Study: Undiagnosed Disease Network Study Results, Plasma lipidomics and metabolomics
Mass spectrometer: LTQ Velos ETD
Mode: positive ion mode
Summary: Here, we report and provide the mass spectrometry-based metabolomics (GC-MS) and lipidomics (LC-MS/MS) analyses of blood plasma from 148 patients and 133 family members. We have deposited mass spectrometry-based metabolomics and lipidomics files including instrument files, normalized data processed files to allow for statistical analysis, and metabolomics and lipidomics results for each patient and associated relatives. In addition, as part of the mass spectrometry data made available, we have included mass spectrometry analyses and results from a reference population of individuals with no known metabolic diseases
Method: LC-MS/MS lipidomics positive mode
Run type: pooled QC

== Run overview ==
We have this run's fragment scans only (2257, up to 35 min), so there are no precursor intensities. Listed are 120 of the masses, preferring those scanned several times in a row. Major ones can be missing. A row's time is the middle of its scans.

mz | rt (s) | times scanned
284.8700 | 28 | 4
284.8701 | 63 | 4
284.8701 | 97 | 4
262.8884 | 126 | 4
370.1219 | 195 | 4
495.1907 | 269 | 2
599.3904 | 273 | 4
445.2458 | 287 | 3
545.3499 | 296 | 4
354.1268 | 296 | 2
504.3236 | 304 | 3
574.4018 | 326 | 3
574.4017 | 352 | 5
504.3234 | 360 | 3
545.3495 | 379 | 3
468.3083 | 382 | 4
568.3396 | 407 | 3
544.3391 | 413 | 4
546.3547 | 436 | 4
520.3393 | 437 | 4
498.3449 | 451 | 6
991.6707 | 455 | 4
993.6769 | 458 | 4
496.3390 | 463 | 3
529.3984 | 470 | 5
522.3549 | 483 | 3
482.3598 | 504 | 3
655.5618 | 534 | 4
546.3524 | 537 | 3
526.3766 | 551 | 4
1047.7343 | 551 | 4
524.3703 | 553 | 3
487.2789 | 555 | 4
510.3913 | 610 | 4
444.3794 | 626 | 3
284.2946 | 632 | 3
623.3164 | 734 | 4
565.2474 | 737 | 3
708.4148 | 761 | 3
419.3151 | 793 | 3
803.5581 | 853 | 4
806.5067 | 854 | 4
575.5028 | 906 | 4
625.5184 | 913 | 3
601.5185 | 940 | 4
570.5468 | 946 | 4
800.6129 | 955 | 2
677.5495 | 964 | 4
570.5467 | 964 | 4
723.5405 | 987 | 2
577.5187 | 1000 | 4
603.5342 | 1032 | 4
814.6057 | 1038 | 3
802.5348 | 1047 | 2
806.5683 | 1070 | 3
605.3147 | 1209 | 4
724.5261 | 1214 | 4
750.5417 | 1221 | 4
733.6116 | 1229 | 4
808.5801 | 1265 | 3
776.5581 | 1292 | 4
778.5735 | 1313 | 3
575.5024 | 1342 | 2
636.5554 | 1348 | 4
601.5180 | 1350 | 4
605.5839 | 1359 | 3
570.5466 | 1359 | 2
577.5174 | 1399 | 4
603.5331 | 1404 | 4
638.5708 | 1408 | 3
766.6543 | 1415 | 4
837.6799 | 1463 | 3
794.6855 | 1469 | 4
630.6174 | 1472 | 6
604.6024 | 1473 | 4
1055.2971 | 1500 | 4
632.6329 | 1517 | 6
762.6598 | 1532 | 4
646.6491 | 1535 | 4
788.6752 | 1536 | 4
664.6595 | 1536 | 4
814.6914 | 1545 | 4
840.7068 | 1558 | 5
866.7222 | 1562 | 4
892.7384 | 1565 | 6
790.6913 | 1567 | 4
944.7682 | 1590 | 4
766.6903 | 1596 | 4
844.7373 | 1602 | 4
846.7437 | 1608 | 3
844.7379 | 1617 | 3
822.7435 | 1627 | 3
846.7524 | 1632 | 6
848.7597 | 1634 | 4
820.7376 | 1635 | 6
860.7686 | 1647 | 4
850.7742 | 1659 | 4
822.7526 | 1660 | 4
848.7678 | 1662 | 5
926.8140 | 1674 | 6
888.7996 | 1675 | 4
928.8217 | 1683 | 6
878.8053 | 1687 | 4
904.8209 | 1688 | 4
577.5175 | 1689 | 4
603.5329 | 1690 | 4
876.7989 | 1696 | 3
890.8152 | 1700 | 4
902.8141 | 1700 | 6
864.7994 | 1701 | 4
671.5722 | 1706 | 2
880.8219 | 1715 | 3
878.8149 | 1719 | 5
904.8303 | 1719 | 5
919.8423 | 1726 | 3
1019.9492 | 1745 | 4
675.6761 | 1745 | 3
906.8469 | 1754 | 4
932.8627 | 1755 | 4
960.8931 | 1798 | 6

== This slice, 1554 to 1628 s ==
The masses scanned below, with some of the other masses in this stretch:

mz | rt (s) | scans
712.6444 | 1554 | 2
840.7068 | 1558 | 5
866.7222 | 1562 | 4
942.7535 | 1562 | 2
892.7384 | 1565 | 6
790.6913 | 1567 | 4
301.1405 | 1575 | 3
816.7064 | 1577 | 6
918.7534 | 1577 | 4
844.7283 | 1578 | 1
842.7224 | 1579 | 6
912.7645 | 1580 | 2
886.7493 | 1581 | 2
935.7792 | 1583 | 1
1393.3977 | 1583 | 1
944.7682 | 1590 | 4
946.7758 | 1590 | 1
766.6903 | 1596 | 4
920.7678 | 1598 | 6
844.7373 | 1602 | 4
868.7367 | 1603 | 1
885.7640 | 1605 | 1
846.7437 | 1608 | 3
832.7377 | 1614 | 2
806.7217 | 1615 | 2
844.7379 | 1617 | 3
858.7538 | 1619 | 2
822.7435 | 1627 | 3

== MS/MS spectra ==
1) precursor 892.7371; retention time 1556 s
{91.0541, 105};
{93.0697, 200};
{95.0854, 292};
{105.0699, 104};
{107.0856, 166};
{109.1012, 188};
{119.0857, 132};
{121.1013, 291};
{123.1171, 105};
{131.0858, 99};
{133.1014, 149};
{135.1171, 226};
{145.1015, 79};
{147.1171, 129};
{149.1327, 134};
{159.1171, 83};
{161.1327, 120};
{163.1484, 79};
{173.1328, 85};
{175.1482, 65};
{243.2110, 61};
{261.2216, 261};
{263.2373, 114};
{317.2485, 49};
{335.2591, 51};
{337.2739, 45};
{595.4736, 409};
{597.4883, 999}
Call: triacylglycerol; TG 54:8; C57H94O6; [M+NH4]+.
Peaks:
m/z 91.0541 C7H7+
m/z 93.0697 C7H9+
m/z 95.0854 C7H11+
m/z 105.0699 C8H9+
m/z 107.0856 C8H11+
m/z 109.1012 C8H13+
m/z 119.0857 C9H11+
m/z 121.1013 C9H13+
m/z 123.1171 C9H15+
m/z 131.0858 C10H11+
m/z 133.1014 C10H13+
m/z 135.1171 C10H15+
m/z 145.1015 C11H13+
m/z 147.1171 C11H15+
m/z 149.1327 C11H17+
m/z 159.1171 C12H15+
m/z 161.1327 C12H17+
m/z 163.1484 C12H19+
m/z 173.1328 C13H17+
m/z 175.1482 C13H19+
m/z 243.2110 C18H27+
m/z 261.2216 C18H29O+
m/z 263.2373 C18H31O+
m/z 317.2485 C21H33O2+
m/z 335.2591 C21H35O3+
m/z 337.2739 C21H37O3+
m/z 595.4736 C39H63O4+
m/z 597.4883 C39H65O4+

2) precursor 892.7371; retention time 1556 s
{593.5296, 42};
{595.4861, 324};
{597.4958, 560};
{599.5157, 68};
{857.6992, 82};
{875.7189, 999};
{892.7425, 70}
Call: Best ion formula, uncertain: C57H98NO6+. A better scan would help confirm this.

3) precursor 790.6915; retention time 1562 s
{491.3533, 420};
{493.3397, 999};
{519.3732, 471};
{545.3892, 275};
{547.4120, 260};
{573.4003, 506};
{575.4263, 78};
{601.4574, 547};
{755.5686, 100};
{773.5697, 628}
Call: Best ion formula, uncertain: C49H92NO6+. Some main peaks are unassigned, so the spectrum may be mixed.

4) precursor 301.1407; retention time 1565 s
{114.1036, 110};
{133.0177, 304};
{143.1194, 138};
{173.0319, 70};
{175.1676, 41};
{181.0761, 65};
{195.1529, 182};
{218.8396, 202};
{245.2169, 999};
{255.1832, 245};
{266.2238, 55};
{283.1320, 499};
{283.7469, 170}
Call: Best ion formula, uncertain: C16H22NaO4+. A better scan would help confirm this. Some main peaks are unassigned, so the spectrum may be mixed.

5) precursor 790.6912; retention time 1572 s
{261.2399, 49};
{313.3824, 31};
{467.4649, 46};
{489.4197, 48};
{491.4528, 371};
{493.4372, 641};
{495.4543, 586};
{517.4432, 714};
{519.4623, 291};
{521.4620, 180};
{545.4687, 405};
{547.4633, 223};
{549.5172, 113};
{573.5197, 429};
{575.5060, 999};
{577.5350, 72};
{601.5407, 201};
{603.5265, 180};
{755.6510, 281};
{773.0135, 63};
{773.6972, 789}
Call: Composition C49H92NO6+; not identified further. A better scan would help confirm this.

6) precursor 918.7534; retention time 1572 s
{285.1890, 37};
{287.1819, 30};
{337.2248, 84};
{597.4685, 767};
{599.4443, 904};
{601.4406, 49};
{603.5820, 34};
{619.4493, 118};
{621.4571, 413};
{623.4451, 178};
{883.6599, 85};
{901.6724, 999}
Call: Best ion formula, uncertain: C59H100NO6+. Some main peaks are unassigned, so the spectrum may be mixed.

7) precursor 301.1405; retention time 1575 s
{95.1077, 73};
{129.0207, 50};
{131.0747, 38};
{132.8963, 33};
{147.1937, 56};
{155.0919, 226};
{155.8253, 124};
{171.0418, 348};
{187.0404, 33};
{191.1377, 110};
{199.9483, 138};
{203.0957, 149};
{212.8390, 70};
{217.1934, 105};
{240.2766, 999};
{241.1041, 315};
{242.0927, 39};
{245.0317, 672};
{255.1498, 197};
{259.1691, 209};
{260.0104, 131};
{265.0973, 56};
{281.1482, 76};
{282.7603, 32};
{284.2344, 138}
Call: Best ion formula, uncertain: C16H22NaO4+. A better scan would help confirm this. Some main peaks are unassigned, so the spectrum may be mixed.

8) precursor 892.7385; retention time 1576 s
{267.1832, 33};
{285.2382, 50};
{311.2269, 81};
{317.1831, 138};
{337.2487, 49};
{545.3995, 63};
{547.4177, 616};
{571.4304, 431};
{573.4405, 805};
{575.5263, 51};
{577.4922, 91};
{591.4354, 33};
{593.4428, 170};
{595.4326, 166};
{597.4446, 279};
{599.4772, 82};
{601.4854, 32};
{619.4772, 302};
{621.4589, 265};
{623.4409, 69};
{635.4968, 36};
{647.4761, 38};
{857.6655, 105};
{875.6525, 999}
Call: Best ion formula, uncertain: C57H98NO6+.

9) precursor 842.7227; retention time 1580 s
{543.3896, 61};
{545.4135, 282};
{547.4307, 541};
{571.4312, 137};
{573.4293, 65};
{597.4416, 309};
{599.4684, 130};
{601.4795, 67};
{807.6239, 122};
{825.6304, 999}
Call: Best ion formula, uncertain: C53H96NO6+. A better scan would help confirm this. Some main peaks are unassigned, so the spectrum may be mixed.

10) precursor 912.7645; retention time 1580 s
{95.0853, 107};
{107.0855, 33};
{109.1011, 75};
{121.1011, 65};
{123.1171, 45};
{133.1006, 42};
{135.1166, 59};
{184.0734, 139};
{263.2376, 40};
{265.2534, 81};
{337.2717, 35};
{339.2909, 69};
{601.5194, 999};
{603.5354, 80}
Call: Best ion formula, uncertain: C57H102NO7+.
Peaks:
m/z 95.0853 C7H11+
m/z 109.1011 C8H13+
m/z 121.1011 C9H13+
m/z 123.1171 C9H15+
m/z 133.1006 C10H13+
m/z 135.1166 C10H15+
m/z 265.2534 C18H33O+
m/z 339.2909 C21H39O3+
m/z 601.5194 C39H69O4+
m/z 603.5354 C39H71O4+

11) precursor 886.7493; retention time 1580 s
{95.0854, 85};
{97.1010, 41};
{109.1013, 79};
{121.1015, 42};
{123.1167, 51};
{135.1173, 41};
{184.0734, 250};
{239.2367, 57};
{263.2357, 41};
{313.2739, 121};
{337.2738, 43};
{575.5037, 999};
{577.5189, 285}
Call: C55H100NO7+; most likely C55H96O7 as [M+NH4]+. No structure assigned. Confidence 0.88.
Peaks:
m/z 95.0854 C7H11+
m/z 97.1010 C7H13+
m/z 109.1013 C8H13+
m/z 121.1015 C9H13+
m/z 123.1167 C9H15+
m/z 135.1173 C10H15+
m/z 239.2367 C16H31O+
m/z 313.2739 C19H37O3+
m/z 337.2738 C21H37O3+
m/z 575.5037 C37H67O4+
m/z 577.5189 C37H69O4+

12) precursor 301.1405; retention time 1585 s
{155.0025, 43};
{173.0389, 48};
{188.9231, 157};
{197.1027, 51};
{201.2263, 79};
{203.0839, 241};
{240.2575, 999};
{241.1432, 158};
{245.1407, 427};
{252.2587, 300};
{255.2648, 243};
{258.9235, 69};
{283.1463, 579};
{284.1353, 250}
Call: Best ion formula, uncertain: C16H22NaO4+. A better scan would help confirm this. Some main peaks are unassigned, so the spectrum may be mixed.

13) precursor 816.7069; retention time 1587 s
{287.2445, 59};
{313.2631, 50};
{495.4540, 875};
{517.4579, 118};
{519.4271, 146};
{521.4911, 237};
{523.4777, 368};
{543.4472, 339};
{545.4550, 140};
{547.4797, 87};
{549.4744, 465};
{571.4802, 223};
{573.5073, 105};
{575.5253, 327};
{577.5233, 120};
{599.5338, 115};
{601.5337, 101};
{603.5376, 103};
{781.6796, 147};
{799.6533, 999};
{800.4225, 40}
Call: Best ion formula, uncertain: C51H94NO6+.

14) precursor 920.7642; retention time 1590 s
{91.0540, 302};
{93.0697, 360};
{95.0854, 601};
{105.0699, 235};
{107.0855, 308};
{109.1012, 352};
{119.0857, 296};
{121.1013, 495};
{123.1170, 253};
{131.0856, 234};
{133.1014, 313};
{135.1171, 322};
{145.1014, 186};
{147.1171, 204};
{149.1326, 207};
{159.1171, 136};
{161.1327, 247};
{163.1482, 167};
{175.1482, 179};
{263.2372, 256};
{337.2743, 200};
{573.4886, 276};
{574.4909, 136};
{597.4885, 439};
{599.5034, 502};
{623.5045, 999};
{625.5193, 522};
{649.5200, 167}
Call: triacylglycerol; TG 56:8; C59H98O6; [M+NH4]+.
Peaks:
m/z 91.0540 C7H7+
m/z 93.0697 C7H9+
m/z 95.0854 C7H11+
m/z 105.0699 C8H9+
m/z 107.0855 C8H11+
m/z 109.1012 C8H13+
m/z 119.0857 C9H11+
m/z 121.1013 C9H13+
m/z 123.1170 C9H15+
m/z 131.0856 C10H11+
m/z 133.1014 C10H13+
m/z 135.1171 C10H15+
m/z 145.1014 C11H13+
m/z 147.1171 C11H15+
m/z 149.1326 C11H17+
m/z 159.1171 C12H15+
m/z 161.1327 C12H17+
m/z 163.1482 C12H19+
m/z 175.1482 C13H19+
m/z 263.2372 C18H31O+
m/z 337.2743 C21H37O3+
m/z 573.4886 C37H65O4+
m/z 597.4885 C39H65O4+
m/z 599.5034 C39H67O4+
m/z 623.5045 C41H67O4+
m/z 625.5193 C41H69O4+
m/z 649.5200 C43H69O4+

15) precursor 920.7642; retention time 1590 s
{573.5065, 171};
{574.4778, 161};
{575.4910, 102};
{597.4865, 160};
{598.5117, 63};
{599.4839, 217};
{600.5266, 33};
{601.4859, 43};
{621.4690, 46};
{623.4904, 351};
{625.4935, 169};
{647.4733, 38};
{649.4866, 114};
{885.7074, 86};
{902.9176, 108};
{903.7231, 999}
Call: Best ion formula, uncertain: C59H102NO6+. A better scan would help confirm this.

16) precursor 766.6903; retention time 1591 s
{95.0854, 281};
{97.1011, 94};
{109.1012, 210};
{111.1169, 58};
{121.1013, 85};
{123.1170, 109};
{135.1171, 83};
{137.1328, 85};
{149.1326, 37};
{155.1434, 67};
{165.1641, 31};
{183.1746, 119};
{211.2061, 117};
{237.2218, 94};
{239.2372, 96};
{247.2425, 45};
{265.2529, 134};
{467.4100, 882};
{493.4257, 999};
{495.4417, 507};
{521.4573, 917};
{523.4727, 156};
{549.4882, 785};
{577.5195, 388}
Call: triacylglycerol; TG 44:1; C47H88O6; [M+NH4]+.
Peaks:
m/z 95.0854 C7H11+
m/z 97.1011 C7H13+
m/z 109.1012 C8H13+
m/z 111.1169 C8H15+
m/z 121.1013 C9H13+
m/z 123.1170 C9H15+
m/z 135.1171 C10H15+
m/z 137.1328 C10H17+
m/z 155.1434 C10H19O+
m/z 183.1746 C12H23O+
m/z 211.2061 C14H27O+
m/z 237.2218 C16H29O+
m/z 239.2372 C16H31O+
m/z 247.2425 C18H31+
m/z 265.2529 C18H33O+
m/z 467.4100 C29H55O4+
m/z 493.4257 C31H57O4+
m/z 495.4417 C31H59O4+
m/z 521.4573 C33H61O4+
m/z 523.4727 C33H63O4+
m/z 549.4882 C35H65O4+
m/z 577.5195 C37H69O4+

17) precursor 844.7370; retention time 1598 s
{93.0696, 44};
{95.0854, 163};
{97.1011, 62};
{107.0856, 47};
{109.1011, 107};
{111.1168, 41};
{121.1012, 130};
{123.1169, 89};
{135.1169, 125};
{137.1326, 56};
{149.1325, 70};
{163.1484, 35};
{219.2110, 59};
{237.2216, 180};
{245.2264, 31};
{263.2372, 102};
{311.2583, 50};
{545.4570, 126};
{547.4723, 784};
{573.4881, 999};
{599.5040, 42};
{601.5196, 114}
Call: Lipid: TG 50:4 (C53H94O6, [M+NH4]+).
Peaks:
m/z 93.0696 C7H9+
m/z 95.0854 C7H11+
m/z 97.1011 C7H13+
m/z 107.0856 C8H11+
m/z 109.1011 C8H13+
m/z 111.1168 C8H15+
m/z 121.1012 C9H13+
m/z 123.1169 C9H15+
m/z 135.1169 C10H15+
m/z 137.1326 C10H17+
m/z 149.1325 C11H17+
m/z 219.2110 C16H27+
m/z 237.2216 C16H29O+
m/z 263.2372 C18H31O+
m/z 311.2583 C19H35O3+
m/z 545.4570 C35H61O4+
m/z 547.4723 C35H63O4+
m/z 573.4881 C37H65O4+
m/z 599.5040 C39H67O4+
m/z 601.5196 C39H69O4+

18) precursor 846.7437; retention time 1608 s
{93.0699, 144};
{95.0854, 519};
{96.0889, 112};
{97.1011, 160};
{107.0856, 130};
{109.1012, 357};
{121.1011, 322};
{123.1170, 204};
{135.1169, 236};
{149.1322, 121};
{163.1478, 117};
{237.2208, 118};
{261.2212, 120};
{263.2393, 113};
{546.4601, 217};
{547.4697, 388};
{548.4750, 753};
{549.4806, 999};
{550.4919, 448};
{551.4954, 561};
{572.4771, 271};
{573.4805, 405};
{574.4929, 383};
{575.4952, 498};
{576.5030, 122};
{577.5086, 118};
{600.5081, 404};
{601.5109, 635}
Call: Composition C53H98NO6+; not identified further. What was isolated is the M+2 isotope of that ion.

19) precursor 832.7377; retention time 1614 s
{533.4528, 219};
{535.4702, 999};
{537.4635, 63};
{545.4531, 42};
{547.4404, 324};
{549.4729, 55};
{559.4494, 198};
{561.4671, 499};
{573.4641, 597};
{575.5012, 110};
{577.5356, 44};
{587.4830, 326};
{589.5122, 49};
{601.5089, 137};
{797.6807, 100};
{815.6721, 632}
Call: Composition C52H98NO6+; not identified further. A better scan would help confirm this. Some main peaks are unassigned, so the spectrum may be mixed.

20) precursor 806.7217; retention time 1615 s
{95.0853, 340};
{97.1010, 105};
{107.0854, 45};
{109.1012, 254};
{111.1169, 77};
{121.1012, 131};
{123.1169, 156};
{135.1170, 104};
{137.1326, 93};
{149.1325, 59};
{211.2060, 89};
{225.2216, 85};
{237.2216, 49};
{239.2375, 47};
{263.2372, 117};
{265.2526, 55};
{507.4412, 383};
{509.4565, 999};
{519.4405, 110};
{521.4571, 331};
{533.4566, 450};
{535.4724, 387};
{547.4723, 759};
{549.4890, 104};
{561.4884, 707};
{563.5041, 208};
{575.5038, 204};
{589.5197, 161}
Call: Level 3: TG 47:2 | C50H92O6 | [M+NH4]+.
Peaks:
m/z 95.0853 C7H11+
m/z 97.1010 C7H13+
m/z 107.0854 C8H11+
m/z 109.1012 C8H13+
m/z 111.1169 C8H15+
m/z 121.1012 C9H13+
m/z 123.1169 C9H15+
m/z 135.1170 C10H15+
m/z 137.1326 C10H17+
m/z 149.1325 C11H17+
m/z 211.2060 C14H27O+
m/z 225.2216 C15H29O+
m/z 237.2216 C16H29O+
m/z 239.2375 C16H31O+
m/z 263.2372 C18H31O+
m/z 265.2526 C18H33O+
m/z 507.4412 C32H59O4+
m/z 509.4565 C32H61O4+
m/z 519.4405 C33H59O4+
m/z 521.4571 C33H61O4+
m/z 533.4566 C34H61O4+
m/z 535.4724 C34H63O4+
m/z 547.4723 C35H63O4+
m/z 549.4890 C35H65O4+
m/z 561.4884 C36H65O4+
m/z 563.5041 C36H67O4+
m/z 575.5038 C37H67O4+
m/z 589.5197 C38H69O4+

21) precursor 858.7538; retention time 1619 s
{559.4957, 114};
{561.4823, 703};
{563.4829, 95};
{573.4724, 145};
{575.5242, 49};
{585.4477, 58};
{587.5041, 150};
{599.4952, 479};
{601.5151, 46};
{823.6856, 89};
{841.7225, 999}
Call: Composition C54H100NO6+; not identified further. A better scan would help confirm this.

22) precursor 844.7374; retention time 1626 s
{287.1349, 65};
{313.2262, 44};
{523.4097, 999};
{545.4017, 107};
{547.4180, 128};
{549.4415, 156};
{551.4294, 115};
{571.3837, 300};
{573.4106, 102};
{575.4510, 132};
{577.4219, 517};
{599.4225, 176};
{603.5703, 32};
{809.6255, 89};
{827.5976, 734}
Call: Best ion formula, uncertain: C53H98NO6+. A better scan would help confirm this. Some main peaks are unassigned, so the spectrum may be mixed.

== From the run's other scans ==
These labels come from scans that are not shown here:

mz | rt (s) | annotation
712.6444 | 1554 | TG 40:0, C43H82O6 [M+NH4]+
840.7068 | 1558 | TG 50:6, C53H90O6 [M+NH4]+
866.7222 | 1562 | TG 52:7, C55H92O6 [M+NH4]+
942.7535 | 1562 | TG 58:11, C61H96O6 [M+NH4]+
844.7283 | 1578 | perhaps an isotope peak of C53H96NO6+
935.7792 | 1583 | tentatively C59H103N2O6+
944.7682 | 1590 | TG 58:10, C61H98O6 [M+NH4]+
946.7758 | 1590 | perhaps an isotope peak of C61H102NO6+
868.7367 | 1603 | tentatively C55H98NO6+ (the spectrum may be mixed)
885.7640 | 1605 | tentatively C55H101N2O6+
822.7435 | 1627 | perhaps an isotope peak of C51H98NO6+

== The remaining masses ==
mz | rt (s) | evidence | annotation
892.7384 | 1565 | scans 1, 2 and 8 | TG 54:8, C57H94O6 [M+NH4]+
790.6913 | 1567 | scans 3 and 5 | tentatively C49H92NO6+ (the spectrum may be mixed)
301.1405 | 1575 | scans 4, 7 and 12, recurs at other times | tentatively C16H22NaO4+ (the spectrum may be mixed) (perhaps background, or a peak's tail)
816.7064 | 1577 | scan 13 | tentatively C51H94NO6+
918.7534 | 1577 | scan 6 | tentatively C59H100NO6+ (the spectrum may be mixed)
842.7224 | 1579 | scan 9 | tentatively C53H96NO6+ (the spectrum may be mixed)
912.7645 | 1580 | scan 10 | tentatively C57H102NO7+
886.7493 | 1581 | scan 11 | probably C55H96O7 [M+NH4]+
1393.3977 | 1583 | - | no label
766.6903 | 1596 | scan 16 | TG 44:1, C47H88O6 [M+NH4]+
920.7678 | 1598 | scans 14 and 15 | TG 56:8, C59H98O6 [M+NH4]+
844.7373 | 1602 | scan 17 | TG 50:4, C53H94O6 [M+NH4]+
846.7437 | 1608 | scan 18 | perhaps an isotope peak of C53H98NO6+
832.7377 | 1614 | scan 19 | probably C52H98NO6+ (the spectrum may be mixed)
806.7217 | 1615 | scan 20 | TG 47:2, C50H92O6 [M+NH4]+
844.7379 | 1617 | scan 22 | tentatively C53H98NO6+ (the spectrum may be mixed)
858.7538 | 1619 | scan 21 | probably C54H100NO6+